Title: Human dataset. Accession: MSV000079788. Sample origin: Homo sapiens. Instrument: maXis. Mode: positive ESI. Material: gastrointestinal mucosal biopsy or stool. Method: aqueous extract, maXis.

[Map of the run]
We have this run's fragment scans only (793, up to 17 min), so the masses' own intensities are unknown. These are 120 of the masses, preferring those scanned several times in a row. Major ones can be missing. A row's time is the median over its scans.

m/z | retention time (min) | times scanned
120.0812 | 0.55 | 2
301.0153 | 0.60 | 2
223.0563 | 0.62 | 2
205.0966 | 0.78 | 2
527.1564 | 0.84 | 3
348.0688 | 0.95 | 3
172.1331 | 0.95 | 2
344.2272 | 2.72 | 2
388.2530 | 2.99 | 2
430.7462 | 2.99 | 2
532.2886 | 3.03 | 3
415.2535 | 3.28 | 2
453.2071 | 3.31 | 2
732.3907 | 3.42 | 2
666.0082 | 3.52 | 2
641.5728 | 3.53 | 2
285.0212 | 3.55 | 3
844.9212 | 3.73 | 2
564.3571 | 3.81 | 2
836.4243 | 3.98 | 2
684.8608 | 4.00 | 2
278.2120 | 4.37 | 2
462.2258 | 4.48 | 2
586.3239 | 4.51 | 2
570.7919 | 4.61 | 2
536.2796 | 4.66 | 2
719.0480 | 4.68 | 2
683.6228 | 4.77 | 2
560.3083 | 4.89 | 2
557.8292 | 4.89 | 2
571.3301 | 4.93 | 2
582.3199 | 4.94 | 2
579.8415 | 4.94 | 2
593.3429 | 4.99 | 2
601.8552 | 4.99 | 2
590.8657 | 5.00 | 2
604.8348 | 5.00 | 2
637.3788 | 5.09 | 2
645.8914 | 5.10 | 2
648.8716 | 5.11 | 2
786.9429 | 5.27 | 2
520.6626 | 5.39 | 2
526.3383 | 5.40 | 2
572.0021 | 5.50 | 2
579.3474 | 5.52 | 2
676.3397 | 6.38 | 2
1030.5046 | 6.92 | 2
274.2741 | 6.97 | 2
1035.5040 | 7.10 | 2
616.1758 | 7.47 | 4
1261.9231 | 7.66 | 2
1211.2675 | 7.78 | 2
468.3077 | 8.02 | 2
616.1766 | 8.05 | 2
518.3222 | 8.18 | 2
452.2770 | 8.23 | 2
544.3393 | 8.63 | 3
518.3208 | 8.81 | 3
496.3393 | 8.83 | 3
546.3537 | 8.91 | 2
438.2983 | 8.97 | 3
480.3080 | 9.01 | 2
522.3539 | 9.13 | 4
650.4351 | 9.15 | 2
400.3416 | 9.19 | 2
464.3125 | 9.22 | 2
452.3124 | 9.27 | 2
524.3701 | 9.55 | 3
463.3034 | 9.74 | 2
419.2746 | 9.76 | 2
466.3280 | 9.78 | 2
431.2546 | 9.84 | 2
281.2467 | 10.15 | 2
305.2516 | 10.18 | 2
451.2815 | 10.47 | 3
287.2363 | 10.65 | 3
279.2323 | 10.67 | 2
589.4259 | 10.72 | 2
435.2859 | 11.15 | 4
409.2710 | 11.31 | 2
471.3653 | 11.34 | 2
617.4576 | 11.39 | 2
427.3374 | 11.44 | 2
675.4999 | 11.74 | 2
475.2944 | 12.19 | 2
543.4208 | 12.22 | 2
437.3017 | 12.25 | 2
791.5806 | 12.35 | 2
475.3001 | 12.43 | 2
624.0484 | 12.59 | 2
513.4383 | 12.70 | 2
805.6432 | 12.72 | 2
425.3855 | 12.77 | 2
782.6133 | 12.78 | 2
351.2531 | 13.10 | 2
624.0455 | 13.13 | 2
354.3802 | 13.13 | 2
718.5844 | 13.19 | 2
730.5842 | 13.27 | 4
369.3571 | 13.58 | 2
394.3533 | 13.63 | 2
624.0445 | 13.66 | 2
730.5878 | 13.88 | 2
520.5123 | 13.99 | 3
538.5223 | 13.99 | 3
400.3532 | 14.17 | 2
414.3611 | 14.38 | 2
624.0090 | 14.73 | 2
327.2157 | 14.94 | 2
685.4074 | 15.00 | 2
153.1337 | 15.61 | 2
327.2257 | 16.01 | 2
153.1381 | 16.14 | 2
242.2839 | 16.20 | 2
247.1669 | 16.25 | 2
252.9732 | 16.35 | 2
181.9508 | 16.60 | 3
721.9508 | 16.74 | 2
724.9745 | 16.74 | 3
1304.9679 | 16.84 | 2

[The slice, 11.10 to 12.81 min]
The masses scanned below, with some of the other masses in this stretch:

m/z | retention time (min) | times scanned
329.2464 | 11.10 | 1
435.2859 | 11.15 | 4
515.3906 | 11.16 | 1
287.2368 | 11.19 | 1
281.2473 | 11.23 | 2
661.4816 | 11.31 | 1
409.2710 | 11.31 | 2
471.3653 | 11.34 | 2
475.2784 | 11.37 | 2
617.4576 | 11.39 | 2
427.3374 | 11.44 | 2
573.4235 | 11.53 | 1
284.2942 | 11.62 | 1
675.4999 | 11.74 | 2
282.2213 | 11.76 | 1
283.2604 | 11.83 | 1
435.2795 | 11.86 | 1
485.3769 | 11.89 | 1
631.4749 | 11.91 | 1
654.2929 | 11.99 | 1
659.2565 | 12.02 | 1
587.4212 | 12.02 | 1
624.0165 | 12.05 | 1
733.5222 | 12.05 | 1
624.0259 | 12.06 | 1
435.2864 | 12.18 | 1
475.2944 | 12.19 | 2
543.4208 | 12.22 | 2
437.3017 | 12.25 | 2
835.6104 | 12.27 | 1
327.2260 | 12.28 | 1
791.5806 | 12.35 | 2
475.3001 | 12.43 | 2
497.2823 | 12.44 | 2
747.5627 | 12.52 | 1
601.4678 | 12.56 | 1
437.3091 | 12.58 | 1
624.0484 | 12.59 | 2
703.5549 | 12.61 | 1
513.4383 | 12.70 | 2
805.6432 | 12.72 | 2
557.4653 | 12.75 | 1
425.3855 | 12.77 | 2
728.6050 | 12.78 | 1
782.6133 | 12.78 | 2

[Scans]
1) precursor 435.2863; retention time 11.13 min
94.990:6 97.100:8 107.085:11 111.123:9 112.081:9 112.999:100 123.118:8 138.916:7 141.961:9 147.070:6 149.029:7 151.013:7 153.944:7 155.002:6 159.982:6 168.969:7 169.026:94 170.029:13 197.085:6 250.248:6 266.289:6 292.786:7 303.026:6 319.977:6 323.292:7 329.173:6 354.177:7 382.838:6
Tentative composition C22H44O6P+. This scan alone may not settle the call. Estimated probability 0.78.
Structure candidates, most likely first: (4-octadecanoyloxy-3-oxobutyl)phosphonic acid, CCCCCCCCCCCCCCCCCC(=O)OCC(=O)CCP(=O)(O)O as [M+H]+ 0.11; CCCCCCCCCCCCCCCCCC(=O)OCC(O)COP(=O)(O)OC as [M+H-H2O]+ 0.09; CCC(=O)CCCCCCCCCCCCCCCOC1COP(=O)(O)CC1O as [M+H]+ 0.08; CCC(=O)CCCCCCCCCCCCCCCOC1CP(=O)(O)OCC1O as [M+H]+ 0.07; something else 0.65
Assigned peaks: 323.292 = C21H39O2+; 169.026 = C4H10O5P+; 123.118 = C9H15+; 112.999 = CH6O4P+; 107.085 = C8H11+; 97.100 = C7H13+; 94.990 = CH4O3P+

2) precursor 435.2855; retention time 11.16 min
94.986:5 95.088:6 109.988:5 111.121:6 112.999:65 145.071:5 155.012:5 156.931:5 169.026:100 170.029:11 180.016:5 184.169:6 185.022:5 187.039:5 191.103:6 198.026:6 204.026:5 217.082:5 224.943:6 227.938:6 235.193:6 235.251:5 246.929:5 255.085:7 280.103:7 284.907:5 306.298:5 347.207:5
Tentative composition C22H44O6P+. Estimated probability 0.56.
Structure candidates, most likely first: CCCCCCCCCCCCCCCCCC(=O)OCC(O)COP(=O)(O)OC as [M+H-H2O]+ 0.15; (4-octadecanoyloxy-3-oxobutyl)phosphonic acid, CCCCCCCCCCCCCCCCCC(=O)OCC(=O)CCP(=O)(O)O as [M+H]+ 0.05; something else 0.80
Assigned peaks: 217.082 = C6H18O6P+; 169.026 = C4H10O5P+; 112.999 = CH6O4P+

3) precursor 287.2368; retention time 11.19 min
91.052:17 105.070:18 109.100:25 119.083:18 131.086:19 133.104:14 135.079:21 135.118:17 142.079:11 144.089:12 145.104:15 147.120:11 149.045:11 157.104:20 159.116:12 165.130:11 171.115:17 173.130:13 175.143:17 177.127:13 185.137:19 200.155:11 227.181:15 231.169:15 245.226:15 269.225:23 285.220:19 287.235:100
Ion formula C20H31O+; adduct and structure open.

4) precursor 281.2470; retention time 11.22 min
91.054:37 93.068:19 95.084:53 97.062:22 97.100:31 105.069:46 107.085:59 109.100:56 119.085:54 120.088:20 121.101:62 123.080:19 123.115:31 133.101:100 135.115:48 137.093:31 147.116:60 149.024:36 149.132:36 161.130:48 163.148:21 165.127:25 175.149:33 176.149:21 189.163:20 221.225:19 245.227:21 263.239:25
Ion formula C18H33O2+; adduct and structure open. Estimated probability 1.00.
Assigned peaks: 245.227 = C18H29+; 221.225 = C16H29+; 165.127 = C11H17O+; 163.148 = C12H19+; 149.132 = C11H17+; 147.116 = C11H15+; 133.101 = C10H13+; 123.080 = C8H11O+; 121.101 = C9H13+; 119.085 = C9H11+; 109.100 = C8H13+; 107.085 = C8H11+; 105.069 = C8H9+; 97.100 = C7H13+; 95.084 = C7H11+; 93.068 = C7H9+; 91.054 = C7H7+

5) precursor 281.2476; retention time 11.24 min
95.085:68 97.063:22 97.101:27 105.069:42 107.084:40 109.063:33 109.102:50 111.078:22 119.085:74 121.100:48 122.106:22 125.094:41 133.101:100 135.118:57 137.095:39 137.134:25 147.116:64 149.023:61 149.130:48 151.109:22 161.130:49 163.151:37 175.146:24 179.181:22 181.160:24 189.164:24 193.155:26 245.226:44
Ion C18H33O2+, likely [M+H]+ of C18H32O2; structure open. Estimated probability 0.78.
Assigned peaks: 245.226 = C18H29+; 147.116 = C11H15+; 137.095 = C9H13O+; 135.118 = C10H15+; 133.101 = C10H13+; 121.100 = C9H13+; 119.085 = C9H11+; 109.102 = C8H13+; 109.063 = C7H9O+; 107.084 = C8H11+; 105.069 = C8H9+; 97.101 = C7H13+; 97.063 = C6H9O+; 95.085 = C7H11+

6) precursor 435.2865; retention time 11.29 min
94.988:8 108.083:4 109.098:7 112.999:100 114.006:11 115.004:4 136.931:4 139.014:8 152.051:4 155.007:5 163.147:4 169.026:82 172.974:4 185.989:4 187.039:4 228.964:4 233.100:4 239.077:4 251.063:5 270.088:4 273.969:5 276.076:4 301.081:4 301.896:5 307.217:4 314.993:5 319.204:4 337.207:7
Tentative composition C22H44O6P+. Estimated probability 0.59.
Structure candidates, most likely first: CCCCCCCCCCCCCCCCCC(=O)OCC(O)COP(=O)(O)OC as [M+H-H2O]+ 0.23; (4-octadecanoyloxy-3-oxobutyl)phosphonic acid, CCCCCCCCCCCCCCCCCC(=O)OCC(=O)CCP(=O)(O)O as [M+H]+ 0.03; something else 0.74
Assigned peaks: 319.204 = C16H32O4P+; 169.026 = C4H10O5P+; 163.147 = C12H19+; 139.014 = C3H8O4P+; 112.999 = CH6O4P+; 94.988 = CH4O3P+

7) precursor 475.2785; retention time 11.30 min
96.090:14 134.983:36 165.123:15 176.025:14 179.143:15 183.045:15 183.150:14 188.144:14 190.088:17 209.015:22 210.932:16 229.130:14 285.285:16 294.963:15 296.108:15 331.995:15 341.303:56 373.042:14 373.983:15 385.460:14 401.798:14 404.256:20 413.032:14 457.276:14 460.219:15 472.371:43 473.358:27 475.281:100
Tentative composition C22H45NaO7P+. This scan alone may not settle the call. Much of the strong signal is not assigned to this ion.

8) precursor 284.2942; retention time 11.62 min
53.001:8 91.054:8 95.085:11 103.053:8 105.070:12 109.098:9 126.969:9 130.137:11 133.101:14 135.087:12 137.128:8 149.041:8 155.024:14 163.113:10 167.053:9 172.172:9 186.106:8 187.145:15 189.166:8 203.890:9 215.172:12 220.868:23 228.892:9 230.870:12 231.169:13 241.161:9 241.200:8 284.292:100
Tentative composition C18H38NO+.

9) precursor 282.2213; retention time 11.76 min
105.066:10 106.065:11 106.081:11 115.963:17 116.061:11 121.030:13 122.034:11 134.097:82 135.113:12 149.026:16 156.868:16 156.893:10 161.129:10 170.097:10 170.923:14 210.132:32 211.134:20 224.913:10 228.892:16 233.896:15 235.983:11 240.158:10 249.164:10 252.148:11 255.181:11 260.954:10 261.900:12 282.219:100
Tentative composition C20H28N+.

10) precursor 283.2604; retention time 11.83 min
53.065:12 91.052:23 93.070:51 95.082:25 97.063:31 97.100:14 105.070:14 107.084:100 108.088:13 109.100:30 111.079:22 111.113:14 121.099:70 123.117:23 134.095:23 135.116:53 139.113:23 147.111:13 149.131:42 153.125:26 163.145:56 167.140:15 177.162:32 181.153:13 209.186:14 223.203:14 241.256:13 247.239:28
Ion C18H35O2+, likely [M+H]+ of C18H34O2; structure open. Much of the strong signal is not assigned to this ion.

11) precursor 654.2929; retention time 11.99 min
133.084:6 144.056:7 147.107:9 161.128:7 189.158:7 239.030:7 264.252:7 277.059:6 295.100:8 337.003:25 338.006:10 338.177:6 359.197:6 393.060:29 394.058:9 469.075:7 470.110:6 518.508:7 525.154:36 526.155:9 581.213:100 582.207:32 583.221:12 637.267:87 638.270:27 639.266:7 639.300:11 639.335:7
Losses from the precursor: NH3 to 637.267. Ranked ion formulas (unconfirmed): C35H45ClN3O7+ 0.09. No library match.

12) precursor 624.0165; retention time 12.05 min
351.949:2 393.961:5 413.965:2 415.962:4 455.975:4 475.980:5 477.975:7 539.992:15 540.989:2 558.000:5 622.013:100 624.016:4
Likely inorganic or metal-containing ion. Estimated probability 0.80.

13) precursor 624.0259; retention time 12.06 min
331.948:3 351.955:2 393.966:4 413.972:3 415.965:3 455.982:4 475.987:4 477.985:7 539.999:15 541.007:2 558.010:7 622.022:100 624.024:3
Likely inorganic or metal-containing ion. This scan alone may not settle the call. Estimated probability 0.69.

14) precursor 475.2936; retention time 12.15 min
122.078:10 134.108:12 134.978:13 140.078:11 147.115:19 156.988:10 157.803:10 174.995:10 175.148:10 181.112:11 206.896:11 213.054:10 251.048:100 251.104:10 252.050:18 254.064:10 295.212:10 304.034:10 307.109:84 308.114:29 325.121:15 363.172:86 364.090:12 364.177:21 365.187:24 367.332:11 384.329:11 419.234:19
Tentative composition C28H44O4P+. This scan alone may not settle the call.

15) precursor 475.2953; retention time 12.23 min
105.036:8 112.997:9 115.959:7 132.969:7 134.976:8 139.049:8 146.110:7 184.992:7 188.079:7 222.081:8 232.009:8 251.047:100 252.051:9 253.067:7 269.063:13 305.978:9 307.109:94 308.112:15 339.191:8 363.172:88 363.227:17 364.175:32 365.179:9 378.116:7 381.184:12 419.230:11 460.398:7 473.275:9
Tentative composition C28H44O4P+. This scan alone may not settle the call. Estimated probability 0.66.
Structure candidates for C28H43O4P [M+H]+, most likely first: CC(C)(C)CC(C)(C)c1ccc(OP(=O)(O)Oc2ccc(C(C)(C)CC(C)(C)C)cc2)cc1 0.19; bis(2,4-ditert-butylphenyl) hydrogen phosphate, CC(C)(C)c1ccc(OP(=O)(O)Oc2ccc(C(C)(C)C)cc2C(C)(C)C)c(C(C)(C)C)c1 0.06; bis(4-tert-butylphenyl) 2-ethylhexyl phosphate, CCCCC(CC)COP(=O)(Oc1ccc(C(C)(C)C)cc1)Oc1ccc(C(C)(C)C)cc1 0.05; bis(4-octylphenyl) hydrogen phosphate, CCCCCCCCc1ccc(OP(=O)(O)Oc2ccc(CCCCCCCC)cc2)cc1 0.04; something else 0.66
Assigned peaks: 419.230 = C24H36O4P+; 363.172 = C20H28O4P+; 307.109 = C16H20O4P+; 132.969 = C3H2O4P+

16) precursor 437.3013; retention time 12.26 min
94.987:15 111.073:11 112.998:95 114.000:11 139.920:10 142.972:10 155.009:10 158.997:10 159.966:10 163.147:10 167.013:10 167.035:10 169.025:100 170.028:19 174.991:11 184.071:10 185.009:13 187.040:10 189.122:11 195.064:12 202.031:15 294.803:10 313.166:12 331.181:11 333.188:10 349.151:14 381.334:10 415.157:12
Tentative composition C22H46O6P+.

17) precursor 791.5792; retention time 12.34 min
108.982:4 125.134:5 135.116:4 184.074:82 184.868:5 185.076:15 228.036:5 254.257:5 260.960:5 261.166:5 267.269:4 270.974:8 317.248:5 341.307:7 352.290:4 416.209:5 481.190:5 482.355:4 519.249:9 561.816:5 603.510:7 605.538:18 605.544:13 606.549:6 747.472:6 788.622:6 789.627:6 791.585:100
A weak lead: PC O-38:6;O, C46H82NO8P, [M+H-H2O]+. The selected precursor is its M+1 isotope peak. Estimated probability 0.61.

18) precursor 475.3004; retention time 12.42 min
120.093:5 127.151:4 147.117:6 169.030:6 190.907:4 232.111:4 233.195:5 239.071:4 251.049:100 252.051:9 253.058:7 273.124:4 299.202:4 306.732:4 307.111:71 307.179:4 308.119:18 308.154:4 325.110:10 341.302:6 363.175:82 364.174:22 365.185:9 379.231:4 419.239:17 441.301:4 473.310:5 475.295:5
Ion C28H44O4P+, likely [M+H]+ of C28H43O4P; structure open.

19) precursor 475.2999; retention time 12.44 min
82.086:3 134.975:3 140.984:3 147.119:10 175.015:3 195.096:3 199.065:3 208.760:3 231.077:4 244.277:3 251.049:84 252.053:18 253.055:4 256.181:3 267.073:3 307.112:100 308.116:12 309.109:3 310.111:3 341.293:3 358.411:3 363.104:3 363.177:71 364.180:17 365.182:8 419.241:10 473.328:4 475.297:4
Tentative composition C28H44O4P+. This scan alone may not settle the call.

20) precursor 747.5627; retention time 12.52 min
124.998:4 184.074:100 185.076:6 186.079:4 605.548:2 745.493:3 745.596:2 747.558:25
Tentative composition C40H80N2O8P+.

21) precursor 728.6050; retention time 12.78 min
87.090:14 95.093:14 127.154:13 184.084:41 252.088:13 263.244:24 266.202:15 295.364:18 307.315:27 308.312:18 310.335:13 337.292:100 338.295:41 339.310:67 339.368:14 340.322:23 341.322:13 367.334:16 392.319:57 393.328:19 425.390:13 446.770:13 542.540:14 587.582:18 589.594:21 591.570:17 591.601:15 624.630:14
Losses from the precursor: C2H8NO4P to 587.582. Small ions: 87.090 C4H11N2+. No confident formula. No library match.

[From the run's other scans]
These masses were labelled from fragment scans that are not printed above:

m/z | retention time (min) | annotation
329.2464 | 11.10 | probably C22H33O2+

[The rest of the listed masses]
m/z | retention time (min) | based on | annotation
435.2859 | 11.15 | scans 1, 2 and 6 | tentatively C22H44O6P+
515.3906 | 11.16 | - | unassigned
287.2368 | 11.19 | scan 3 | probably C20H31O+
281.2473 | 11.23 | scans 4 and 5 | probably C18H32O2 [M+H]+
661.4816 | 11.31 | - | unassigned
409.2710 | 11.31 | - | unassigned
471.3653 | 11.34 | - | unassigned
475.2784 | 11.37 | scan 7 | tentatively C22H45NaO7P+ (the spectrum may be mixed)
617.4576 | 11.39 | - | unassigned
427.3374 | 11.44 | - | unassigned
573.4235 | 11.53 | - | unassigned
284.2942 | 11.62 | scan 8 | tentatively C18H38NO+
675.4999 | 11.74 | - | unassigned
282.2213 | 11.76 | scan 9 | tentatively C20H28N+
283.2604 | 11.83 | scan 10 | probably C18H34O2 [M+H]+ (the spectrum may be mixed)
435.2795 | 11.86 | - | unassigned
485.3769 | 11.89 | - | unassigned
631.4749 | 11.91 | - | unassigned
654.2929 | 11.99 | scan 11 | unassigned
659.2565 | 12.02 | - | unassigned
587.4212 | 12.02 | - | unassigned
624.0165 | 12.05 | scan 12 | probably an inorganic or metal-containing ion
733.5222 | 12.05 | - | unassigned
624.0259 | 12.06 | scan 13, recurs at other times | probably an inorganic or metal-containing ion (perhaps background, or a peak's tail)
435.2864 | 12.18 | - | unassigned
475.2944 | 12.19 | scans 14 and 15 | tentatively C28H44O4P+
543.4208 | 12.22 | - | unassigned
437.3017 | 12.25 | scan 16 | tentatively C22H46O6P+
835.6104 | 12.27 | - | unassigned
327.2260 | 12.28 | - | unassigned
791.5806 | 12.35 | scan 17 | perhaps an isotope peak of C46H81NO7P+
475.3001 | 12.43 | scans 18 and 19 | probably C28H43O4P [M+H]+
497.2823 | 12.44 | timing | probably [M+Na]+ of the molecule that gives 475.3001 (C28H43O4P)
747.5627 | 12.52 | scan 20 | tentatively C40H80N2O8P+
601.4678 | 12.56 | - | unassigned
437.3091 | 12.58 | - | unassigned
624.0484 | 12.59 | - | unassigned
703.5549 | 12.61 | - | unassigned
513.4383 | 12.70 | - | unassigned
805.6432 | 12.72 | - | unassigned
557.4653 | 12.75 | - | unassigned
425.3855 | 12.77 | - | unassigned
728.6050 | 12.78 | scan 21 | unassigned
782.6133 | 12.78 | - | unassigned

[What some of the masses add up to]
- At 12.43 min, 2 masses probably come from one molecule, C28H43O4P: 475.3001 [M+H]+ and 497.2823 [M+Na]+.